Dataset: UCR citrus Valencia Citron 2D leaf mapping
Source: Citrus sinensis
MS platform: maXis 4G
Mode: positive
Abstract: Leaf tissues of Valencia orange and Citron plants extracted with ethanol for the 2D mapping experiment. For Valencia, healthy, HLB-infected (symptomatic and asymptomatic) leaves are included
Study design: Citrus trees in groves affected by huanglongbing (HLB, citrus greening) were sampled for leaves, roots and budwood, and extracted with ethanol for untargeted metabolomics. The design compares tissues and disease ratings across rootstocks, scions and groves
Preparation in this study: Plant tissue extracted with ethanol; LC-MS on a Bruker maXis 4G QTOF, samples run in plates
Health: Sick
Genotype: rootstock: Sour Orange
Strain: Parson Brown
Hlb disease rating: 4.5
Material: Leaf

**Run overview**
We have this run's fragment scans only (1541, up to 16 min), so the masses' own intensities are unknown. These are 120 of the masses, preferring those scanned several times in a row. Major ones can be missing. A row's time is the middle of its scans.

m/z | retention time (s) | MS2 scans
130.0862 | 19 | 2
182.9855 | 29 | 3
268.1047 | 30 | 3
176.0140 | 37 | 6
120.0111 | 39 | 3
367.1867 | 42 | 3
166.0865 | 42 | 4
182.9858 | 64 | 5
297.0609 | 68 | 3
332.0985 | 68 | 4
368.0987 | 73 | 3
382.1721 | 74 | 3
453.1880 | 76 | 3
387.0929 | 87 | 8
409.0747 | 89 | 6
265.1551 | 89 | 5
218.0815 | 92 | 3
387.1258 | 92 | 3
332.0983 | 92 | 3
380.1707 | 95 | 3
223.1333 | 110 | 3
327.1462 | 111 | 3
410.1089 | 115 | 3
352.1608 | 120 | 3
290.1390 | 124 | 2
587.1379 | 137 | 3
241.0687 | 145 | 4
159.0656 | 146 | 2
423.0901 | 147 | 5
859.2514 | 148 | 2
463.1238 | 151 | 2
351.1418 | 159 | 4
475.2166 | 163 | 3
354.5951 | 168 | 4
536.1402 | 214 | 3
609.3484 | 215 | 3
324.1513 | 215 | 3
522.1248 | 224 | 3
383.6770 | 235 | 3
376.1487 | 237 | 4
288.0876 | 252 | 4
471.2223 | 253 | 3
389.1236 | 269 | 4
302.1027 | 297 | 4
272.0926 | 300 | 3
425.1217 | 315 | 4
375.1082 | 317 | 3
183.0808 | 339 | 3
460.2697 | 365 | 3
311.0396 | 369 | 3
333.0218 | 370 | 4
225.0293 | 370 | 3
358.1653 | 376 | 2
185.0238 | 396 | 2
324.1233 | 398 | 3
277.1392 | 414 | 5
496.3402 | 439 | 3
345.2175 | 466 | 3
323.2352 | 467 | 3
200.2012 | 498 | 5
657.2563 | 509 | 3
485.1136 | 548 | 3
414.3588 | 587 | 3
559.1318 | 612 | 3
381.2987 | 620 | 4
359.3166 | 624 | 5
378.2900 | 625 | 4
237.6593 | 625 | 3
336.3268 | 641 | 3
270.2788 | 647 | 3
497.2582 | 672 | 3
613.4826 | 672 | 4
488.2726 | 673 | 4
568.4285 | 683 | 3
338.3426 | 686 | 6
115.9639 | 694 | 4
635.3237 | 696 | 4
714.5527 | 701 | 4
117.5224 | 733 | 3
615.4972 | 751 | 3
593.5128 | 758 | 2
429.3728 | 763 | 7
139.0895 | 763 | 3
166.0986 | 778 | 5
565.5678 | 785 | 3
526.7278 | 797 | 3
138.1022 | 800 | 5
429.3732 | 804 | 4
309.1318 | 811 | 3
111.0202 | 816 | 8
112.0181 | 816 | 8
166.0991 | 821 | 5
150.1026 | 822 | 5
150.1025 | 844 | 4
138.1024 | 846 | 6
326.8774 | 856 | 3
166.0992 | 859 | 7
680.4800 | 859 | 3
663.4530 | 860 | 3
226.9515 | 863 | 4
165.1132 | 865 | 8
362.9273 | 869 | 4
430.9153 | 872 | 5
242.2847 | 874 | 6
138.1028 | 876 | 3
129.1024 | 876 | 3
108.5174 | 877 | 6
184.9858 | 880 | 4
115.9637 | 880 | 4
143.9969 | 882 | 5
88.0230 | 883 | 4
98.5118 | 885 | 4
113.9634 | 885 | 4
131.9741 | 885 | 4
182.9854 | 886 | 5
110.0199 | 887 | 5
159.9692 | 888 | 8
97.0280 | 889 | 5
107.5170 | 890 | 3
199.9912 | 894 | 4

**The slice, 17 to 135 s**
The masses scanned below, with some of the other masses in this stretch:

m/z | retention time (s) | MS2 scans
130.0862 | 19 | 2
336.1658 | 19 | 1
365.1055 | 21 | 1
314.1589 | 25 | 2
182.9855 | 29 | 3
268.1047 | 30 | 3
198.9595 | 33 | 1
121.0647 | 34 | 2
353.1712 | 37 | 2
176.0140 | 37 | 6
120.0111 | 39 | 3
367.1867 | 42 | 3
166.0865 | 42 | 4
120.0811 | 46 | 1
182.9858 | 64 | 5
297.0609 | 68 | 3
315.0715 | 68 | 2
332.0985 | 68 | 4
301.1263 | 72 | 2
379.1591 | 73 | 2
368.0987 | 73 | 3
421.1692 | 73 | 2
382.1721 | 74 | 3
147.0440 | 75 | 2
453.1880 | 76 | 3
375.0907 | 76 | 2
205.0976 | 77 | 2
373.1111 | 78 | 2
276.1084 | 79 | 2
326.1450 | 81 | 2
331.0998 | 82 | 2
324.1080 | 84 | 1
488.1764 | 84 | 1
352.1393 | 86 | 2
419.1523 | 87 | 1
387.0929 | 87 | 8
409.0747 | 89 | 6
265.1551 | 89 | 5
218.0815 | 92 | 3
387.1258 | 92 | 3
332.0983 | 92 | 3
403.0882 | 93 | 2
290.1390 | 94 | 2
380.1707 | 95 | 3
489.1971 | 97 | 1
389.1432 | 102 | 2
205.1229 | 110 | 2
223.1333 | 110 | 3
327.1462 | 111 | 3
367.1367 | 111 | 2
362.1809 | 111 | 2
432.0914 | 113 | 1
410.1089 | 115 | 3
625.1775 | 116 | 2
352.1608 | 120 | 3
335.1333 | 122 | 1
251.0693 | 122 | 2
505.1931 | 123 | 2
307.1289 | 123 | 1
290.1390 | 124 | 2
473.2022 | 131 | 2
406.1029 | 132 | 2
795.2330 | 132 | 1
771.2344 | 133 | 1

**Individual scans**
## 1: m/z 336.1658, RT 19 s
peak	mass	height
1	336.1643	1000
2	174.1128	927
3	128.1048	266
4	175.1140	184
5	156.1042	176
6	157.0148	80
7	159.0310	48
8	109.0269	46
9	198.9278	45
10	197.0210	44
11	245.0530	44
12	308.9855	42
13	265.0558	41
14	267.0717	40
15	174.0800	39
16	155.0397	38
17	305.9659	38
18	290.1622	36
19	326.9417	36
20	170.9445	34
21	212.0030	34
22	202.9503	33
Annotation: Likely formula C14H25NO8 ([M+H]+, ion C14H26NO8+). This scan alone may not settle the call.
Peaks: 109.0269: C6H5O2+ | 174.1128: C8H16NO3+ | 336.1643: precursor

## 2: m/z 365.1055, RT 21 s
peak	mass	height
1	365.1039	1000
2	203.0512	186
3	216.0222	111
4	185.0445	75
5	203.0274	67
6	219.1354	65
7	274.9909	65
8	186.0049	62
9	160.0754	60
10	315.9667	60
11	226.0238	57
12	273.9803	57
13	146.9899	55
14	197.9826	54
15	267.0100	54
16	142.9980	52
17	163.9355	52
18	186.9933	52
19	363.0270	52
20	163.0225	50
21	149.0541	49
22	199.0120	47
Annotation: The ion is C12H22NaO11+. This scan alone may not settle the call.

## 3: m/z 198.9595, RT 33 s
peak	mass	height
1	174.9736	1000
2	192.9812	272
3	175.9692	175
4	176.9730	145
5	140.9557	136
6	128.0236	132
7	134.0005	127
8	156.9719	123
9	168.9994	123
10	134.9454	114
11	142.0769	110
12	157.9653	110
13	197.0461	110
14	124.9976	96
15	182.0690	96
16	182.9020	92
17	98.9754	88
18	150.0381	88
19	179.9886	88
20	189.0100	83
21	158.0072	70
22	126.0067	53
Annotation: Likely inorganic or metal-containing ion. This scan alone may not settle the call.

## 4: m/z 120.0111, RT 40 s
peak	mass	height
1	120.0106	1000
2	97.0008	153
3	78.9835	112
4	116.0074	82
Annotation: The ion is C3H6NO2S+. This scan alone may not settle the call.

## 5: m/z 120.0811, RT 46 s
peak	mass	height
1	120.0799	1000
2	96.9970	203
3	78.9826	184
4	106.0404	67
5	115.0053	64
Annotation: Best ion formula, uncertain: C8H10N+. This scan alone may not settle the call.

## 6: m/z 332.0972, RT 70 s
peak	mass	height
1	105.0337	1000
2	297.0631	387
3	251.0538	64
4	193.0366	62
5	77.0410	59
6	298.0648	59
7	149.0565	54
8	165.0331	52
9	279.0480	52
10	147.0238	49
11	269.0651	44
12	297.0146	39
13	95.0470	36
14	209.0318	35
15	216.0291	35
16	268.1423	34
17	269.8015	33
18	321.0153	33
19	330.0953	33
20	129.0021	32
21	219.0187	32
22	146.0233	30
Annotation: Likely formula C13H14O9 ([M+NH4]+, ion C13H18NO9+). This scan alone may not settle the call.
Peaks: 105.0337: C7H5O+ | 251.0538: C12H11O6+ | 269.0651: C12H13O7+ | 279.0480: C13H11O7+
Chance of each structure for C13H14O9 [M+NH4]+: 2-benzoyloxy-3,4,5-trihydroxyhexanedioic acid, O=C(OC(C(=O)O)C(O)C(O)C(O)C(=O)O)c1ccccc1: 45% | O=C(OC(C(O)C(=O)O)C(O)C(O)C(=O)O)c1ccccc1 (in silico): 4% | none of these: 51%

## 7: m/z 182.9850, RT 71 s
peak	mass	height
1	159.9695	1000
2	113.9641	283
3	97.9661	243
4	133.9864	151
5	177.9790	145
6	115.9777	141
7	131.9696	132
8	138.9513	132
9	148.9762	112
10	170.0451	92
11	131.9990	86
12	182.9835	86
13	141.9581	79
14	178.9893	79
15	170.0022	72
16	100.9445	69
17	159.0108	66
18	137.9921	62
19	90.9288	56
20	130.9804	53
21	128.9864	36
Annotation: Likely inorganic or metal-containing ion.

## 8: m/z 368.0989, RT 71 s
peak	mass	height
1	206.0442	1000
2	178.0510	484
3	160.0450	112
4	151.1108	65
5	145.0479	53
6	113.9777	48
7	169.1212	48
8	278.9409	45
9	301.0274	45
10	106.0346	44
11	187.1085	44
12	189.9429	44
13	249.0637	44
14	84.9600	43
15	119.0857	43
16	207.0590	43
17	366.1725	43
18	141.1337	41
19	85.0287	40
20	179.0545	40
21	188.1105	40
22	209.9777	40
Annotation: Likely formula C16H17NO9 ([M+H]+, ion C16H18NO9+). This scan alone may not settle the call.
Peaks: 119.0857: C9H11+ | 145.0479: C6H9O4+ | 151.1108: C10H15O+ | 178.0510: C9H8NO3+ | 206.0442: C10H8NO4+
Chance of each structure for C16H17NO9 [M+H]+: Xanthurenate-8-O-glucoside, O=C(O)c1cc(O)c2cccc(OC3OC(CO)C(O)C(O)C3O)c2n1: 15% | none of these: 85%

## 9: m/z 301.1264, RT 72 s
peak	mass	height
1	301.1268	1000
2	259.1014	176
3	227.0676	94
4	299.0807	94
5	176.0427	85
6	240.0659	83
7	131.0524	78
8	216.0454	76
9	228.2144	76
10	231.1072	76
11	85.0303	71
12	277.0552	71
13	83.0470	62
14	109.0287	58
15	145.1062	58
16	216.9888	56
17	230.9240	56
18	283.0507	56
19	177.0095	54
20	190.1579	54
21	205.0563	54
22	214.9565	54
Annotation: Best ion formula, uncertain: C14H21O7+. This scan alone may not settle the call.

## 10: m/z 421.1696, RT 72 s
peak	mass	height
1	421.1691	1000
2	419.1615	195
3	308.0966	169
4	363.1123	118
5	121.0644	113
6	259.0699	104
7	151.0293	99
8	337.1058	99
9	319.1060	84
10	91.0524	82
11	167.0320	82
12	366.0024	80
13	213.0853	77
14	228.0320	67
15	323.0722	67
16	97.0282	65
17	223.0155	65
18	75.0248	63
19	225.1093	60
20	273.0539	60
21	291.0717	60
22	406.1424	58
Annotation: Unknown.

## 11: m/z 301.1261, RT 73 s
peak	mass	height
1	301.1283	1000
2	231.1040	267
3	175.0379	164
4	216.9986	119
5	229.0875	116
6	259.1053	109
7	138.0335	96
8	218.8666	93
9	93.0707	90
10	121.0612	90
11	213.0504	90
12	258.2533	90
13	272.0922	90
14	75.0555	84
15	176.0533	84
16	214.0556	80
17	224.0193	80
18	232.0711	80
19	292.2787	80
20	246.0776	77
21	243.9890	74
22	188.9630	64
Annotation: Best ion formula, uncertain: C14H21O7+. This scan alone may not settle the call.

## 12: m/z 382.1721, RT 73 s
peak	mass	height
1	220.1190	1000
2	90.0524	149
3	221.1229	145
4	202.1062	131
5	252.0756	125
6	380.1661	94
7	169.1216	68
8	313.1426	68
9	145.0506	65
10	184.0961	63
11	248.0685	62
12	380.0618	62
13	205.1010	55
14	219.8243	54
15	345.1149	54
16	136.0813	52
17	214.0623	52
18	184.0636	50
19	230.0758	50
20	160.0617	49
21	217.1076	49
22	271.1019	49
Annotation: Tentatively CC(C)(COC1OC(CO)C(O)C(O)C1O)C(O)C(=O)NCCC(=O)O or a related isomer (C15H27NO10, [M+H]+). Class: Fatty Acyls. This scan alone may not settle the call.
Peaks: 145.0506: C6H9O4+ | 160.0617: C6H10NO4+ | 169.1216: C10H17O2+ | 184.0961: C9H14NO3+ | 202.1062: C9H16NO4+ | 217.1076: C10H17O5+ | 220.1190: C9H18NO5+ | 271.1019: C9H19O9+
Chance of each structure for C15H27NO10 [M+H]+: CC(C)(COC1OC(CO)C(O)C(O)C1O)C(O)C(=O)NCCC(=O)O: 21% | none of these: 79%

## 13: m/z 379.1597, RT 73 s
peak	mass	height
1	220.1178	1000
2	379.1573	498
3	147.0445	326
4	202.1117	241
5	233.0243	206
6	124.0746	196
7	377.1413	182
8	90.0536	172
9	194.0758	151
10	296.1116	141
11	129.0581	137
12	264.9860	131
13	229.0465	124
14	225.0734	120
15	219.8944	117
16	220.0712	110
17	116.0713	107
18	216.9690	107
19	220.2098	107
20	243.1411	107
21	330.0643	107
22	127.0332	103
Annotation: By mass alone: 116.0713 C5H10NO2+, 90.0536 C3H8NO2+.

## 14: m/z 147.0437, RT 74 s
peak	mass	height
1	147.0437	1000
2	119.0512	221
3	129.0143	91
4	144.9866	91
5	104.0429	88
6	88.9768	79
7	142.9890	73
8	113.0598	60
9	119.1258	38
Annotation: The ion is C9H7O2+. This scan alone may not settle the call.

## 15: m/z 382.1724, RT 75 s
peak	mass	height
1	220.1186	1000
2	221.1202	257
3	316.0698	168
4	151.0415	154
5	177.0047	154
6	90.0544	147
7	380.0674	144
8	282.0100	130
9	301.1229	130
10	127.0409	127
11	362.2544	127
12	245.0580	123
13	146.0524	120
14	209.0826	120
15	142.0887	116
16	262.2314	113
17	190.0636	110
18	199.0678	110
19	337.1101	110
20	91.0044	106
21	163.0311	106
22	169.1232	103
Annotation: Tentatively CC(C)(COC1OC(CO)C(O)C(O)C1O)C(O)C(=O)NCCC(=O)O or a related isomer (C15H27NO10, [M+H]+). Class: Fatty Acyls. This scan alone may not settle the call.
Peaks: 90.0544: C3H8NO2+ | 169.1232: C10H17O2+ | 190.0636: C14H8N+ | 220.1186: C9H18NO5+ | 337.1101: C13H21O10+
Chance of each structure for C15H27NO10 [M+H]+: CC(C)(COC1OC(CO)C(O)C(O)C1O)C(O)C(=O)NCCC(=O)O: 21% | none of these: 79%

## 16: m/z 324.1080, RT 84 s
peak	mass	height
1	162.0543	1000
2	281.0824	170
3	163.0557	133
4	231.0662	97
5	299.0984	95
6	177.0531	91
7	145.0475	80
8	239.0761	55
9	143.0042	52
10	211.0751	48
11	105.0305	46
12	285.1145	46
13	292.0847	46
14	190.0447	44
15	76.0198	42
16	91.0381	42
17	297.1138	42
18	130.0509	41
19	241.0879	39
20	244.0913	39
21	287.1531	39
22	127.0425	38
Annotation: Likely formula C15H17NO7 ([M+H]+, ion C15H18NO7+). This scan alone may not settle the call.
Peaks: 91.0381: C3H7O3+ | 130.0509: C5H8NO3+ | 162.0543: C9H8NO2+ | 177.0531: C10H9O3+ | 211.0751: C14H11O2+ | 231.0662: C13H11O4+

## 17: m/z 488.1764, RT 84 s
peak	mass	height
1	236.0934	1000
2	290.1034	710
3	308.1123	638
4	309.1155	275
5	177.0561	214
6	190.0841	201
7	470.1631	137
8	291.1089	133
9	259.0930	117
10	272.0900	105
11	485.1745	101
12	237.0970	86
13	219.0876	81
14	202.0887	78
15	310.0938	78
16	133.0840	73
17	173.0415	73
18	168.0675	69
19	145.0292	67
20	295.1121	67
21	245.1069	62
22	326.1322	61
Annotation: Likely formula C21H29NO12 ([M+H]+, ion C21H30NO12+).
Peaks: 145.0292: C9H5O2+ | 177.0561: C10H9O3+ | 219.0876: C9H15O6+ | 236.0934: C12H14NO4+ | 290.1034: C15H16NO5+ | 308.1123: C15H18NO6+ | 310.0938: C14H16NO7+ | 470.1631: C21H28NO11+

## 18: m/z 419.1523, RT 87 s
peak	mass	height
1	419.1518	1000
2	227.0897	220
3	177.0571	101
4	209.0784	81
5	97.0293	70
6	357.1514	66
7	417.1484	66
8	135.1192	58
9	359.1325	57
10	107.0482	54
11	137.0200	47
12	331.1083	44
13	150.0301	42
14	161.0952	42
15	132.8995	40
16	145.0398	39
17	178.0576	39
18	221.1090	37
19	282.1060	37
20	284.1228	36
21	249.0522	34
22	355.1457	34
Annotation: Losses from the precursor: C2H4O2 to 359.1325. By mass alone: 97.0293 C5H5O2+.

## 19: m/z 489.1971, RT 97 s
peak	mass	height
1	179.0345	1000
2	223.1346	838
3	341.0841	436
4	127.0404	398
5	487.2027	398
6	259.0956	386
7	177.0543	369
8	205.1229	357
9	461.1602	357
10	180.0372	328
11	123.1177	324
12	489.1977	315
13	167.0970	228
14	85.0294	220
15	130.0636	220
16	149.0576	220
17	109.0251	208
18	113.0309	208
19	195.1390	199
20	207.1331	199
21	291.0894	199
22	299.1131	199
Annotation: By mass alone: 123.1177 C9H15+, 85.0294 C4H5O2+.

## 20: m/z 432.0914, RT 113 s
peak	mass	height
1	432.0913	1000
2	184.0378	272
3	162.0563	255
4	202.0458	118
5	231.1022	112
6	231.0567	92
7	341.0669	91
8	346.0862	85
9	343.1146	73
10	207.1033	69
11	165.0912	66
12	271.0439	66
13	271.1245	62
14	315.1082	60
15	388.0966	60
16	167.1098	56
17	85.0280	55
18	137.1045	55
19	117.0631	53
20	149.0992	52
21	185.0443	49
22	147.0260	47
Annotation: Best ion formula, uncertain: C18H19NNaO10+. Another ion of the same compound would help confirm this.
Peaks: 85.0280: C4H5O2+ | 147.0260: C3H8NaO5+ | 165.0912: C10H13O2+ | 185.0443: C8H9O5+ | 202.0458: C9H9NNaO3+ | 231.1022: C14H15O3+ | 341.0669: C18H13O7+ | 388.0966: C17H19NNaO8+ | 432.0913: precursor

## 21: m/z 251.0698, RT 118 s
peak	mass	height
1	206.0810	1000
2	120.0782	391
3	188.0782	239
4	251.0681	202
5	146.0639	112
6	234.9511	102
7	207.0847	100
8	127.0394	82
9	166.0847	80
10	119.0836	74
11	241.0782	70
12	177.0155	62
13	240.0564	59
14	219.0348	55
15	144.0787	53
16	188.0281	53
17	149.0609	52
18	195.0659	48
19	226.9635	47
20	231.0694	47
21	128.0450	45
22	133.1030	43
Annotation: Best ion formula, uncertain: C14H12NaO3+. Another ion of the same compound would help confirm this. Some main peaks are unassigned, so the spectrum may be mixed.

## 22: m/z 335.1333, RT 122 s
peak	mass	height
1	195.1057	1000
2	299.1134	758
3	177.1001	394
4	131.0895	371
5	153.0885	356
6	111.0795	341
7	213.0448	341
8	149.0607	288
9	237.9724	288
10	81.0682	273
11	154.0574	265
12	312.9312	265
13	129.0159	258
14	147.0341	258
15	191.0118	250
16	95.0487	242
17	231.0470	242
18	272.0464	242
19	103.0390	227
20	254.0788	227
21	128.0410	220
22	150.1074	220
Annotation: The ion is C14H23O9+. Another ion of the same compound would help confirm this. Some main peaks are unassigned, so the spectrum may be mixed.

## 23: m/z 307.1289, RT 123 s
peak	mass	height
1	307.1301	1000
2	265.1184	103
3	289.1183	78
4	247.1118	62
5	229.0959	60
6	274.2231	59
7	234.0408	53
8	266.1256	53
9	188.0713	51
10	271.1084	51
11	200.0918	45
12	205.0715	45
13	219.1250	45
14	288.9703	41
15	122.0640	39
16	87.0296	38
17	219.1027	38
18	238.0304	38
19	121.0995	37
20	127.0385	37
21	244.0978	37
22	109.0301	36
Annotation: Losses from the precursor: H2O to 289.1183, 2 H2O to 271.1084, C2H2O to 265.1184.

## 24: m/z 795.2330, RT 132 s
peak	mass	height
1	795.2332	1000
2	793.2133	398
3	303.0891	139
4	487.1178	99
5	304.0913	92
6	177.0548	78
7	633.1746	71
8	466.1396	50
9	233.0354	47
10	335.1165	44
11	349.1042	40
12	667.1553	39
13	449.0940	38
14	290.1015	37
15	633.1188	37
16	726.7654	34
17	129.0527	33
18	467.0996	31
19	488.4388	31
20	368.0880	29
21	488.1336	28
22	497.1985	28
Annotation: Likely formula C34H44O20 ([M+Na]+, ion C34H44NaO20+). Another ion of the same compound would help confirm this.
Peaks: 129.0527: C4H10NaO3+ | 177.0548: C10H9O3+ | 303.0891: C9H19O11+ | 335.1165: C10H23O12+ | 449.0940: C17H21O14+ | 633.1746: C28H34NaO15+ | 667.1553: C29H31O18+ | 795.2332: precursor

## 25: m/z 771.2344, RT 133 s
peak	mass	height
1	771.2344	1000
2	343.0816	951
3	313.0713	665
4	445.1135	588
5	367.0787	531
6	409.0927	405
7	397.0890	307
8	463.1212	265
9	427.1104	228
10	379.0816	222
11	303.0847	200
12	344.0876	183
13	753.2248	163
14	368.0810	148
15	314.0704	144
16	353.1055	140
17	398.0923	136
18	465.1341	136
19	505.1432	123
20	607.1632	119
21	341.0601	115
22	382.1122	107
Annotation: Tentatively 7-O-[alpha-rhamnosyl-(1->2)-glucosyl]isoscoparin, COc1cc(-c2cc(=O)c3c(O)c(C4OC(CO)C(O)C(O)C4O)c(OC4OC(CO)C(O)C(O)C4OC4OC(C)C(O)C(O)C4O)cc3o2)ccc1O or a related isomer (C34H42O20, [M+H]+). Class: Flavonoids.
Peaks: 303.0847: C16H15O6+ | 313.0713: C17H13O6+ | 343.0816: C18H15O7+ | 353.1055: C13H21O11+ | 367.0787: C20H15O7+ | 379.0816: C21H15O7+ | 409.0927: C22H17O8+ | 427.1104: C15H23O14+ | 445.1135: C22H21O10+ | 463.1212: C22H23O11+ | 505.1432: C17H29O17+ | 607.1632: C28H31O15+ | 753.2248: C34H41O19+ | 771.2344: precursor

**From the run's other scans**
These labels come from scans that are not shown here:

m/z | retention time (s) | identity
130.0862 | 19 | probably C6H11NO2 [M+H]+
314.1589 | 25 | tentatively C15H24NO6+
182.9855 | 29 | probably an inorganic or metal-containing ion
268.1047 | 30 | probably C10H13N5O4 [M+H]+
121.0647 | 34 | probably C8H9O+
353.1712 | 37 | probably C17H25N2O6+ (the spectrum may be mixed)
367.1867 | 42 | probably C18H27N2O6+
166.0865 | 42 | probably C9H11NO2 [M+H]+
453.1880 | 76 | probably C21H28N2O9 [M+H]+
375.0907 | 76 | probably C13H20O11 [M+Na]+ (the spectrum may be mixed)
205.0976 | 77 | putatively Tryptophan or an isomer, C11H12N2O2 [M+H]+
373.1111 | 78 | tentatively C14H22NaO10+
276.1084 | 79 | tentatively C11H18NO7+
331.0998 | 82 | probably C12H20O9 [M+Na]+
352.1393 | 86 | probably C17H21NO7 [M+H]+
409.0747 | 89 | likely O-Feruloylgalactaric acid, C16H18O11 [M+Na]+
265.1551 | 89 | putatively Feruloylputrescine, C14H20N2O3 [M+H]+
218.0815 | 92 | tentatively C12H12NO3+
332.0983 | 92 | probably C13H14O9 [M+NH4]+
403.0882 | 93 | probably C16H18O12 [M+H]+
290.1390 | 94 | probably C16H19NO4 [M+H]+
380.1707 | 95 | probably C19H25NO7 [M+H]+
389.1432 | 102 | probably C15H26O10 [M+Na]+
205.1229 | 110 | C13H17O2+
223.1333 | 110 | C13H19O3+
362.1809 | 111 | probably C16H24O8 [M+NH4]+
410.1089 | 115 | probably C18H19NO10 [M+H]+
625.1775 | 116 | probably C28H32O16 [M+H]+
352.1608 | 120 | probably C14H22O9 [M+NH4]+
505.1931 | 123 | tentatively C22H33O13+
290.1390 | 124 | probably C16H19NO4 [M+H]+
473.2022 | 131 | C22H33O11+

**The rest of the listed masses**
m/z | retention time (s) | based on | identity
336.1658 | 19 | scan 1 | probably C14H25NO8 [M+H]+
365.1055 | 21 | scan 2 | probably C12H22NaO11+
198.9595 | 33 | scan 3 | probably an inorganic or metal-containing ion
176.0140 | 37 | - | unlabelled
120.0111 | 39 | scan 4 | probably C3H6NO2S+
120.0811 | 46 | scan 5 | tentatively C8H10N+
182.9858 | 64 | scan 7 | probably an inorganic or metal-containing ion
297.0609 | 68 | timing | probably [M+H-H2O]+ of the molecule that gives 332.0985 (C13H14O9)
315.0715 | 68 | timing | probably [M+H]+ of the molecule that gives 332.0985 (C13H14O9)
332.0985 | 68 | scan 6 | probably C13H14O9 [M+NH4]+
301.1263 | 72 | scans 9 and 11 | tentatively C14H21O7+
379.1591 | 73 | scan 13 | unlabelled
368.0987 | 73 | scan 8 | probably C16H17NO9 [M+H]+
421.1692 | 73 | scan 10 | unlabelled
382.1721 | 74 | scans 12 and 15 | tentatively CC(C)(COC1OC(CO)C(O)C(O)C1O)C(O)C(=O)NCCC(=O)O or an isomer, C15H27NO10 [M+H]+
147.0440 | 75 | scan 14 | probably C9H7O2+
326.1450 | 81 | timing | probably [M+NH4]+ of the molecule that gives 331.0998 (C12H20O9)
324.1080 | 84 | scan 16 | probably C15H17NO7 [M+H]+
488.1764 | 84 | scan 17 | probably C21H29NO12 [M+H]+
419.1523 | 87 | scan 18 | unlabelled
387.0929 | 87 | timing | probably [M+H]+ of the molecule that gives 409.0747 (likely O-Feruloylgalactaric acid)
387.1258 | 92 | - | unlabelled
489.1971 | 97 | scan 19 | unlabelled
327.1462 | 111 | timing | probably [M+H-H2O]+ of the molecule that gives 362.1809 (C16H24O8)
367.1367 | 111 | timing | probably [M+Na]+ of the molecule that gives 362.1809 (C16H24O8)
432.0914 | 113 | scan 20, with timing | probably [M+Na]+ of the molecule that gives 410.1089 (C18H19NO10)
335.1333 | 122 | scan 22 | probably C14H23O9+ (the spectrum may be mixed)
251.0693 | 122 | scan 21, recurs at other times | tentatively C14H12NaO3+ (the spectrum may be mixed) (perhaps background, or a peak's tail)
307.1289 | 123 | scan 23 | unlabelled
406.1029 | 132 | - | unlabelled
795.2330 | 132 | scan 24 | probably C34H44O20 [M+Na]+
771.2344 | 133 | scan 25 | tentatively 7-O-[alpha-rhamnosyl-(1->2)-glucosyl]isoscoparin or an isomer, C34H42O20 [M+H]+

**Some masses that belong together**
- At 68 s, 3 masses probably come from one molecule, C13H14O9: 332.0985 [M+NH4]+, 315.0715 [M+H]+ and 297.0609 [M+H-H2O]+.
- At 82 s, 2 masses probably come from one molecule, C12H20O9: 331.0998 [M+Na]+ and 326.1450 [M+NH4]+.
- At 89 s, 2 masses probably come from one molecule, likely O-Feruloylgalactaric acid (C16H18O11): 409.0747 [M+Na]+ and 387.0929 [M+H]+.
- At 111 s, 3 masses probably come from one molecule, C16H24O8: 362.1809 [M+NH4]+, 367.1367 [M+Na]+ and 327.1462 [M+H-H2O]+.
- At 115 s, 2 masses probably come from one molecule, C18H19NO10: 410.1089 [M+H]+ and 432.0914 [M+Na]+.